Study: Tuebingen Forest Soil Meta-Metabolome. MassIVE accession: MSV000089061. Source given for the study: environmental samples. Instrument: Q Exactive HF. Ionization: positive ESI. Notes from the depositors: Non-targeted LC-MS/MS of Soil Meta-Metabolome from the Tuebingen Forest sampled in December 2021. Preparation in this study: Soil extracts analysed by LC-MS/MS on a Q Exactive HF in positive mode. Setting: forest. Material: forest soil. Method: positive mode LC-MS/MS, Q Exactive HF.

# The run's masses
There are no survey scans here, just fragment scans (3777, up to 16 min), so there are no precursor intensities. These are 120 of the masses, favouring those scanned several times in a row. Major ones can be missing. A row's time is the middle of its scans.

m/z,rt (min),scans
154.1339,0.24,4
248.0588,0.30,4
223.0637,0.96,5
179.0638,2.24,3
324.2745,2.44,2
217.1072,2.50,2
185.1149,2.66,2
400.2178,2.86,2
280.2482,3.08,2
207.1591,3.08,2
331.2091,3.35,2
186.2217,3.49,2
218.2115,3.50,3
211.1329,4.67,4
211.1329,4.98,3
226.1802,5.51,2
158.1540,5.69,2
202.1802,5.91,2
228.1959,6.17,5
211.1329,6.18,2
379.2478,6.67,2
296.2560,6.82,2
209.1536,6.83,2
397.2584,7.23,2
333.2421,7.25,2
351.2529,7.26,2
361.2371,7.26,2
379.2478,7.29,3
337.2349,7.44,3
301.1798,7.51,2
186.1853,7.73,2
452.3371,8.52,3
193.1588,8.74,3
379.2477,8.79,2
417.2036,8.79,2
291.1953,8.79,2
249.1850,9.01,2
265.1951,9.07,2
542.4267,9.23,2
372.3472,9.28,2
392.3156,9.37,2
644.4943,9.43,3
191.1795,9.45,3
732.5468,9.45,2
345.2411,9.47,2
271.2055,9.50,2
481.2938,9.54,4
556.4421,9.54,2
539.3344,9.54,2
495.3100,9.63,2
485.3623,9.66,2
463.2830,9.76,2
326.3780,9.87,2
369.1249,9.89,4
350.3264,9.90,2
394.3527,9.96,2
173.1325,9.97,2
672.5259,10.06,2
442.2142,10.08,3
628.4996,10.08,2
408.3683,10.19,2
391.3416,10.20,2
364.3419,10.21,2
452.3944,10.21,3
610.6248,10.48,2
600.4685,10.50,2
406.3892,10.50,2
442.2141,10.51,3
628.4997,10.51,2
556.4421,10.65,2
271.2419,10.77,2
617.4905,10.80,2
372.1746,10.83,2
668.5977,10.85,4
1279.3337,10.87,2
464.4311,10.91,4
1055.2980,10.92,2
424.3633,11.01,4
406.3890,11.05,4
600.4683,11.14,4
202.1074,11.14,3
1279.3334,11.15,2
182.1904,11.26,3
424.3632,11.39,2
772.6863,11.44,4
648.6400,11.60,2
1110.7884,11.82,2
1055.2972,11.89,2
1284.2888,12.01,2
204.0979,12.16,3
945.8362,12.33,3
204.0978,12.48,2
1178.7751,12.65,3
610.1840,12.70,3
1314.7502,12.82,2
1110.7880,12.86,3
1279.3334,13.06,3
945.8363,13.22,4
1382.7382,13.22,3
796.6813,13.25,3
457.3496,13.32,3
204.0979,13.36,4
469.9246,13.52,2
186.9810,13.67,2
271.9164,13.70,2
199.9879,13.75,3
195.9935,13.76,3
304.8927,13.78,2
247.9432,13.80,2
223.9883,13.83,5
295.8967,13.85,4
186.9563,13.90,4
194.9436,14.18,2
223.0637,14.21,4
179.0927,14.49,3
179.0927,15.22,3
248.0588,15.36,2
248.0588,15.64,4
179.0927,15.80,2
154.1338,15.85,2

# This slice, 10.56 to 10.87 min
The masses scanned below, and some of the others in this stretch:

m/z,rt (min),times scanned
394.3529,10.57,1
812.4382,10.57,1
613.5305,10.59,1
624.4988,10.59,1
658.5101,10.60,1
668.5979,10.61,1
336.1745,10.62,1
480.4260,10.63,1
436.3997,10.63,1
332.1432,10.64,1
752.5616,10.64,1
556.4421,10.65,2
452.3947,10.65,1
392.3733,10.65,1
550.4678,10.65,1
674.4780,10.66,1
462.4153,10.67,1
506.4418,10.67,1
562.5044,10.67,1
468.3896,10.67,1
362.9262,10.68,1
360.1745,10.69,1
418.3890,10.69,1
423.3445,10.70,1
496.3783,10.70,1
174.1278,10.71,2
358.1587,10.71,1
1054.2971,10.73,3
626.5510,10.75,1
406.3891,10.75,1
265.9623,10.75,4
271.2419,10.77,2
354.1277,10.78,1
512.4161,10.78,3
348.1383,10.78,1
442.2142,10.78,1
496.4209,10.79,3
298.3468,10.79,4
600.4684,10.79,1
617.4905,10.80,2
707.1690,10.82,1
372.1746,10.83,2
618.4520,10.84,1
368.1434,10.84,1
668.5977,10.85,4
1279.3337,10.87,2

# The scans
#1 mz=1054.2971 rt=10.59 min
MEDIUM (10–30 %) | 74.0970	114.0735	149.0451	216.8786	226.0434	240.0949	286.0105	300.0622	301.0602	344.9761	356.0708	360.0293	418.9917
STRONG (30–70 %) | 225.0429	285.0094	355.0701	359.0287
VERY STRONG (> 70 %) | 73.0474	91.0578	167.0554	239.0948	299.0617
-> Reads as siloxane background ion. Estimated probability 0.95.

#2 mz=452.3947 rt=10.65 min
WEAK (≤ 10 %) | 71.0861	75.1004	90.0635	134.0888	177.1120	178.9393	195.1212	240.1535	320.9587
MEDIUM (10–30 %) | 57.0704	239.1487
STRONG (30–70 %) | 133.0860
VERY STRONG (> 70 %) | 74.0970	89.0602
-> The ion is C24H54NO6+. Estimated probability 1.00. Class: Organooxygen compounds.
Peaks: 57.0704 = C4H9+ | 71.0861 = C5H11+ | 239.1487 = C10H23O6+

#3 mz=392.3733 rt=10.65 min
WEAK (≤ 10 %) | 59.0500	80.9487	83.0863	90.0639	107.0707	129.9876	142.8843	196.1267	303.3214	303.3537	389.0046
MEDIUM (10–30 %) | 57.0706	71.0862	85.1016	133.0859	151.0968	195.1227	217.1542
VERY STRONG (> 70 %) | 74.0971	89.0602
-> Best ion formula, uncertain: C22H50NO4+. Estimated probability 0.89. Class: Organooxygen compounds.
Peaks: 57.0706 = C4H9+ | 71.0862 = C5H11+ | 85.1016 = C6H13+ | 107.0707 = C4H11O3+ | 151.0968 = C6H15O4+

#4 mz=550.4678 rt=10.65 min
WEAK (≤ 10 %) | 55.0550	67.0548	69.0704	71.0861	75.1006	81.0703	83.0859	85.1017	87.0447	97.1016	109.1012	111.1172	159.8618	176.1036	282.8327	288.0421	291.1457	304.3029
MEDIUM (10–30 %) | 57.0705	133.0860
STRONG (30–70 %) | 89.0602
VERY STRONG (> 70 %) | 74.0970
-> Best ion formula, uncertain: C30H64NO7+. Estimated probability 0.84.
Peaks: 55.0550 = C4H7+ | 57.0705 = C4H9+ | 67.0548 = C5H7+ | 69.0704 = C5H9+ | 71.0861 = C5H11+ | 83.0859 = C6H11+ | 85.1017 = C6H13+ | 97.1016 = C7H13+ | 111.1172 = C8H15+

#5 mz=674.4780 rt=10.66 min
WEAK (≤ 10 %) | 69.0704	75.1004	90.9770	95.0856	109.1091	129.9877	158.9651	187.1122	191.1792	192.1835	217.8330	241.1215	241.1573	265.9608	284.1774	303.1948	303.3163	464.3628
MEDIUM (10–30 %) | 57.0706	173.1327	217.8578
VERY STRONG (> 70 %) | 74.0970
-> Small ions: 173.1327 C13H17+, 74.0970 C4H12N+. No formula scored well. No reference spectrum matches.

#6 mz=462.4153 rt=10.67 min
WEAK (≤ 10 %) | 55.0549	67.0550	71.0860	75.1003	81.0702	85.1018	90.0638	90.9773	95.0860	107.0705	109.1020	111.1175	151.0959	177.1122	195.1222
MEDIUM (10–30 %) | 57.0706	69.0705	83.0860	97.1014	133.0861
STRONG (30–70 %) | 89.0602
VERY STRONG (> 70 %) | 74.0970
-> Best ion formula, uncertain: C26H56NO5+. Estimated probability 0.78.
Peaks: 55.0549 = C4H7+ | 57.0706 = C4H9+ | 69.0705 = C5H9+ | 71.0860 = C5H11+ | 83.0860 = C6H11+ | 95.0860 = C7H11+ | 97.1014 = C7H13+ | 195.1222 = C8H19O5+

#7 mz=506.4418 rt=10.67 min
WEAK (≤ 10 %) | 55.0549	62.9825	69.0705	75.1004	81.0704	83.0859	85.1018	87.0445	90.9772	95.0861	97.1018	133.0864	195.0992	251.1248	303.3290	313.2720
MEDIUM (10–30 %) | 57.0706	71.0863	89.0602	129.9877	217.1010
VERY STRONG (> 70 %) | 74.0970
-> Best ion formula, uncertain: C28H60NO6+. Estimated probability 0.84.
Peaks: 57.0706 = C4H9+ | 69.0705 = C5H9+ | 71.0863 = C5H11+ | 85.1018 = C6H13+ | 87.0445 = C4H7O2+

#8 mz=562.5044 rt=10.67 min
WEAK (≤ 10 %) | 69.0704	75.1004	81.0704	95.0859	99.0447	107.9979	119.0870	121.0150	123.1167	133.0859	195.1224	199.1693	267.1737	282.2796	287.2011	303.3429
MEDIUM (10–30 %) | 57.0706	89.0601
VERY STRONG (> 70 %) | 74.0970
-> Candidate ion formulas, none certain: C32H68NO6+ 0.75. Under C32H68NO6+: assigned product ions: 282.2796 C18H36NO+, 199.1693 C12H23O2+, 195.1224 C8H19O5+, 57.0706 C4H9+. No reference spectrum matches.

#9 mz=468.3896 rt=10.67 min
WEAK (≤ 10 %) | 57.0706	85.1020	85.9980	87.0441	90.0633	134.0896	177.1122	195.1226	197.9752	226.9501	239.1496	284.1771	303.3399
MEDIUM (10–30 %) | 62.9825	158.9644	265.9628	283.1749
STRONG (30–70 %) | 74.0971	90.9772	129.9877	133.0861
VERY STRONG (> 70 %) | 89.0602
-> Best ion formula, uncertain: C24H54NO7+. Estimated probability 0.58.
Peaks: 57.0706 = C4H9+ | 283.1749 = C12H27O7+

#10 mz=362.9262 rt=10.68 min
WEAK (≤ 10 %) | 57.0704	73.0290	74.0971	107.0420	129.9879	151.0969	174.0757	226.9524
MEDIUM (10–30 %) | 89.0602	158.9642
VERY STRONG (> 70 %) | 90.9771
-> Reads as salt cluster ion. Estimated probability 0.94.

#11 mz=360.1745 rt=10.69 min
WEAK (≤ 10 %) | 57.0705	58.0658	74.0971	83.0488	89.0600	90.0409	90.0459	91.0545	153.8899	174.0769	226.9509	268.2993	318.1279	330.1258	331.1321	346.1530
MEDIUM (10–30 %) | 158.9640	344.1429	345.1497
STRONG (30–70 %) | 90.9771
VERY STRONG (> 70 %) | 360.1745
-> Small ions: 91.0545 C7H7+, 89.0600 C4H9O2+, 74.0971 C4H12N+. No formula scored well. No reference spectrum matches.

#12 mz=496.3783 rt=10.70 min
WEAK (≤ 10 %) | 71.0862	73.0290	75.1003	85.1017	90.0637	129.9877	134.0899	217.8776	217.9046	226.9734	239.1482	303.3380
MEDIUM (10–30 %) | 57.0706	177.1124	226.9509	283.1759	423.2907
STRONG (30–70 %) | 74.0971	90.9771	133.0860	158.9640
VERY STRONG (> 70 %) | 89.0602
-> Best ion formula, uncertain: C32H50NO3+. Estimated probability 0.63.
Peaks: 57.0706 = C4H9+ | 74.0971 = C4H12N+ | 423.2907 = C28H39O3+ loss of C4H11N

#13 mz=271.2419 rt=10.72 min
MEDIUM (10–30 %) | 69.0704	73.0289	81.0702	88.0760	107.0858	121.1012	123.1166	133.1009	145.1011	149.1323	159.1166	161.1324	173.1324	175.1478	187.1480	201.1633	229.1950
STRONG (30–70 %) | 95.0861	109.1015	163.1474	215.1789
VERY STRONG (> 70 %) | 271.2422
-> Neutral losses: C3H6 to 229.1950, C4H8 to 215.1789. Small ions: 173.1324 C13H17+, 161.1324 C12H17+, 145.1011 C11H13+, 121.1012 C9H13+, 109.1015 C8H13+, 107.0858 C8H11+, 95.0861 C7H11+, 81.0702 C6H9+, 69.0704 C5H9+. No formula scored well. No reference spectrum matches.

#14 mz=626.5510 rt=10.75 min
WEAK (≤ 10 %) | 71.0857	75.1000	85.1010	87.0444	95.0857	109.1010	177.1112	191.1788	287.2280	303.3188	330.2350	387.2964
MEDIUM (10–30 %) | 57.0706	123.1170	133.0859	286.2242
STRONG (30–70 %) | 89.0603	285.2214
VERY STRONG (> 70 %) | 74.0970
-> Small ions: 133.0859 C6H13O3+, 123.1170 C9H15+, 89.0603 C4H9O2+, 74.0970 C4H12N+. Often a marker: 89.0603 (polyethylene glycol unit); isomers are possible. No formula scored well. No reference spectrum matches.

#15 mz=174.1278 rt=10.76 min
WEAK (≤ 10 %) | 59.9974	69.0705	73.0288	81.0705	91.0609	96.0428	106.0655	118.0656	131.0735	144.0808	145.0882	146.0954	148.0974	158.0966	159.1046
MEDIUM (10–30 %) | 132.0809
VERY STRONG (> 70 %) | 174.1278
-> Likely 2,2,4-Trimethyl-1,2-dihydroquinoline, CC1=CC(C)(C)Nc2ccccc21 (C12H15N, [M+H]+). Estimated probability 0.85.
Peaks: 69.0705 = C5H9+ | 81.0705 = C6H9+ loss of C6H7N | 106.0655 = C7H8N+ loss of C5H8 | 118.0656 = C8H8N+ loss of C4H8 | 132.0809 = C9H10N+ loss of C3H6 | 144.0808 = C10H10N+ loss of C2H6 | 145.0882 = C10H11N+• | 158.0966 = C11H12N+ loss of CH4 | 159.1046 = C11H13N+• | 174.1278 = C12H16N+ precursor
Structure candidates for C12H15N [M+H]+, most likely first: 2,2,4-Trimethyl-1,2-dihydroquinoline, CC1=CC(C)(C)Nc2ccccc21 85% | something else 15%

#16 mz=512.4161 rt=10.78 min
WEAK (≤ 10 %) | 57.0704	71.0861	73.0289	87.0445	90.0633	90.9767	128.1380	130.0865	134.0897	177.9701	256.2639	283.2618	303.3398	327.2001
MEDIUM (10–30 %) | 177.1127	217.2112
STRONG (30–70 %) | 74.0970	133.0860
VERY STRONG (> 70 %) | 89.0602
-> Best ion formula, uncertain: C26H58NO8+. Estimated probability 0.89.
Peaks: 57.0704 = C4H9+ | 89.0602 = C4H9O2+ | 133.0860 = C6H13O3+ | 177.1127 = C8H17O4+ | 256.2639 = C16H34NO+

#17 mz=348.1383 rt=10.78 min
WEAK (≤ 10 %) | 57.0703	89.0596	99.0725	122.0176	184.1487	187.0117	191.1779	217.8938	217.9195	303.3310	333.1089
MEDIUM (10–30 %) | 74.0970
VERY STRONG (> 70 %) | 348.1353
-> Small ions: 89.0596 C4H9O2+, 74.0970 C4H12N+, 57.0703 C4H9+. Often a marker: 89.0596 (polyethylene glycol unit); isomers are possible. No formula scored well. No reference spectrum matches.

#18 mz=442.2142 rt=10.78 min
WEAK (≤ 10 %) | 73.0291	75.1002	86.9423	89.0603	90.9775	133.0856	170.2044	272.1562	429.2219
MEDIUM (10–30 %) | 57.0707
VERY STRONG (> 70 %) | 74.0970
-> Small ions: 74.0970 C4H12N+. Candidate ion formulas, none certain: C25H33NO4P+ 0.36. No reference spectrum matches.

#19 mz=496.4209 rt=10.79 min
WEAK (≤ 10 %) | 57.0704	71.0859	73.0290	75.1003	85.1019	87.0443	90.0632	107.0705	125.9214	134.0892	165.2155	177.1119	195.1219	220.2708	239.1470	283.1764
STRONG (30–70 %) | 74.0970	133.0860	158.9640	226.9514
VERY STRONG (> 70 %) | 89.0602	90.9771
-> Best ion formula, uncertain: C26H58NO7+. Some main peaks are unassigned, so the spectrum may be mixed.

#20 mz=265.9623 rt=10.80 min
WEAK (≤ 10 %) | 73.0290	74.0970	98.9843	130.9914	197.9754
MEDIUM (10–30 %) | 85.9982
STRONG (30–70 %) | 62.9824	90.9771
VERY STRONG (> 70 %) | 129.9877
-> Reads as inorganic or metal-containing ion. Estimated probability 0.80.

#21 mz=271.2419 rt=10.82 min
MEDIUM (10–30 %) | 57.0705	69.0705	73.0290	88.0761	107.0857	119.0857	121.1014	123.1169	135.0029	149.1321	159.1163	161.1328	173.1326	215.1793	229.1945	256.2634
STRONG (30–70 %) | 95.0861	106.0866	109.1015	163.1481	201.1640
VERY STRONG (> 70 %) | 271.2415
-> Neutral losses: C3H6 to 229.1945, C4H8 to 215.1793. Small ions: 173.1326 C13H17+, 163.1481 C12H19+, 161.1328 C12H17+, 123.1169 C9H15+, 121.1014 C9H13+, 119.0857 C9H11+, 109.1015 C8H13+, 107.0857 C8H11+, 95.0861 C7H11+, 69.0705 C5H9+. No formula scored well. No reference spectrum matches.

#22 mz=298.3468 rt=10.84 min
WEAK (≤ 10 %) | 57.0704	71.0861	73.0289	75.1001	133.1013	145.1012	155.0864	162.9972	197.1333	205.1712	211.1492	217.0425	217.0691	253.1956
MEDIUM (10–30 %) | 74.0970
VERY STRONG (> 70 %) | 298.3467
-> The ion is C20H44N+. A better scan would help confirm this. Estimated probability 0.98.
Peaks: 57.0704 = C4H9+ | 71.0861 = C5H11+ | 74.0970 = C4H12N+ | 298.3467 = C20H44N+ precursor

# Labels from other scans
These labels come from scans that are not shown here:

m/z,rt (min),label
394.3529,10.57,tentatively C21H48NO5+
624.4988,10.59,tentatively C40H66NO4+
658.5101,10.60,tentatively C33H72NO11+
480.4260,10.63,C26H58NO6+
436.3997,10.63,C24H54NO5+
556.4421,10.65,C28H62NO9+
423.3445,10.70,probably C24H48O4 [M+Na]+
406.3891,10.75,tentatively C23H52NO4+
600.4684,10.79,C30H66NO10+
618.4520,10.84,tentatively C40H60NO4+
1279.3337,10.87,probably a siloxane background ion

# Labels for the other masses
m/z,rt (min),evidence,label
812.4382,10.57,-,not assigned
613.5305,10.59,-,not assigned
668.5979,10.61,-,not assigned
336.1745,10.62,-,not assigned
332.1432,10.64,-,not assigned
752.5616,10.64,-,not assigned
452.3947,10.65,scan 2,C24H54NO6+
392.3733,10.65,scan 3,tentatively C22H50NO4+
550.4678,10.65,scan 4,tentatively C30H64NO7+
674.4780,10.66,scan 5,not assigned
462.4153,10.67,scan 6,tentatively C26H56NO5+
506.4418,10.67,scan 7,tentatively C28H60NO6+
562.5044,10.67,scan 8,not assigned
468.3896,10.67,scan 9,tentatively C24H54NO7+
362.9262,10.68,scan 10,probably a salt cluster ion
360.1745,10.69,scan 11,not assigned
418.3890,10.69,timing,probably [M+NH4]+ of the molecule that gives 423.3445 (C24H48O4)
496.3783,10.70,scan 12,tentatively C32H50NO3+
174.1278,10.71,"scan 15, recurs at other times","likely 2,2,4-Trimethyl-1,2-dihydroquinoline, C12H15N [M+H]+, usually a lab contaminant (perhaps background, or a peak's tail)"
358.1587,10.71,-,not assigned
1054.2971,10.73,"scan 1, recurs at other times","probably a siloxane background ion (perhaps background, or a peak's tail)"
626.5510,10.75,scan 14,not assigned
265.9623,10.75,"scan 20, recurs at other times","probably an inorganic or metal-containing ion (perhaps background, or a peak's tail)"
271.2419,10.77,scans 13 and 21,not assigned
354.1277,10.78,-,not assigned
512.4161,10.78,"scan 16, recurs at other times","tentatively C26H58NO8+ (perhaps background, or a peak's tail)"
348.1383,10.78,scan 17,not assigned
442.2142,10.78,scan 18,not assigned
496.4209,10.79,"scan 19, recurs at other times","tentatively C26H58NO7+ (the spectrum may be mixed) (perhaps background, or a peak's tail)"
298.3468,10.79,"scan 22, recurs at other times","probably C20H44N+ (perhaps background, or a peak's tail)"
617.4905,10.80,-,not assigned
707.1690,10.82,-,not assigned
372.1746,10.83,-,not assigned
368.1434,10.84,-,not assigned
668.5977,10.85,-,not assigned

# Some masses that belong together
- At 10.70 min, 2 masses probably come from one molecule, C24H48O4: 423.3445 [M+Na]+ and 418.3890 [M+NH4]+.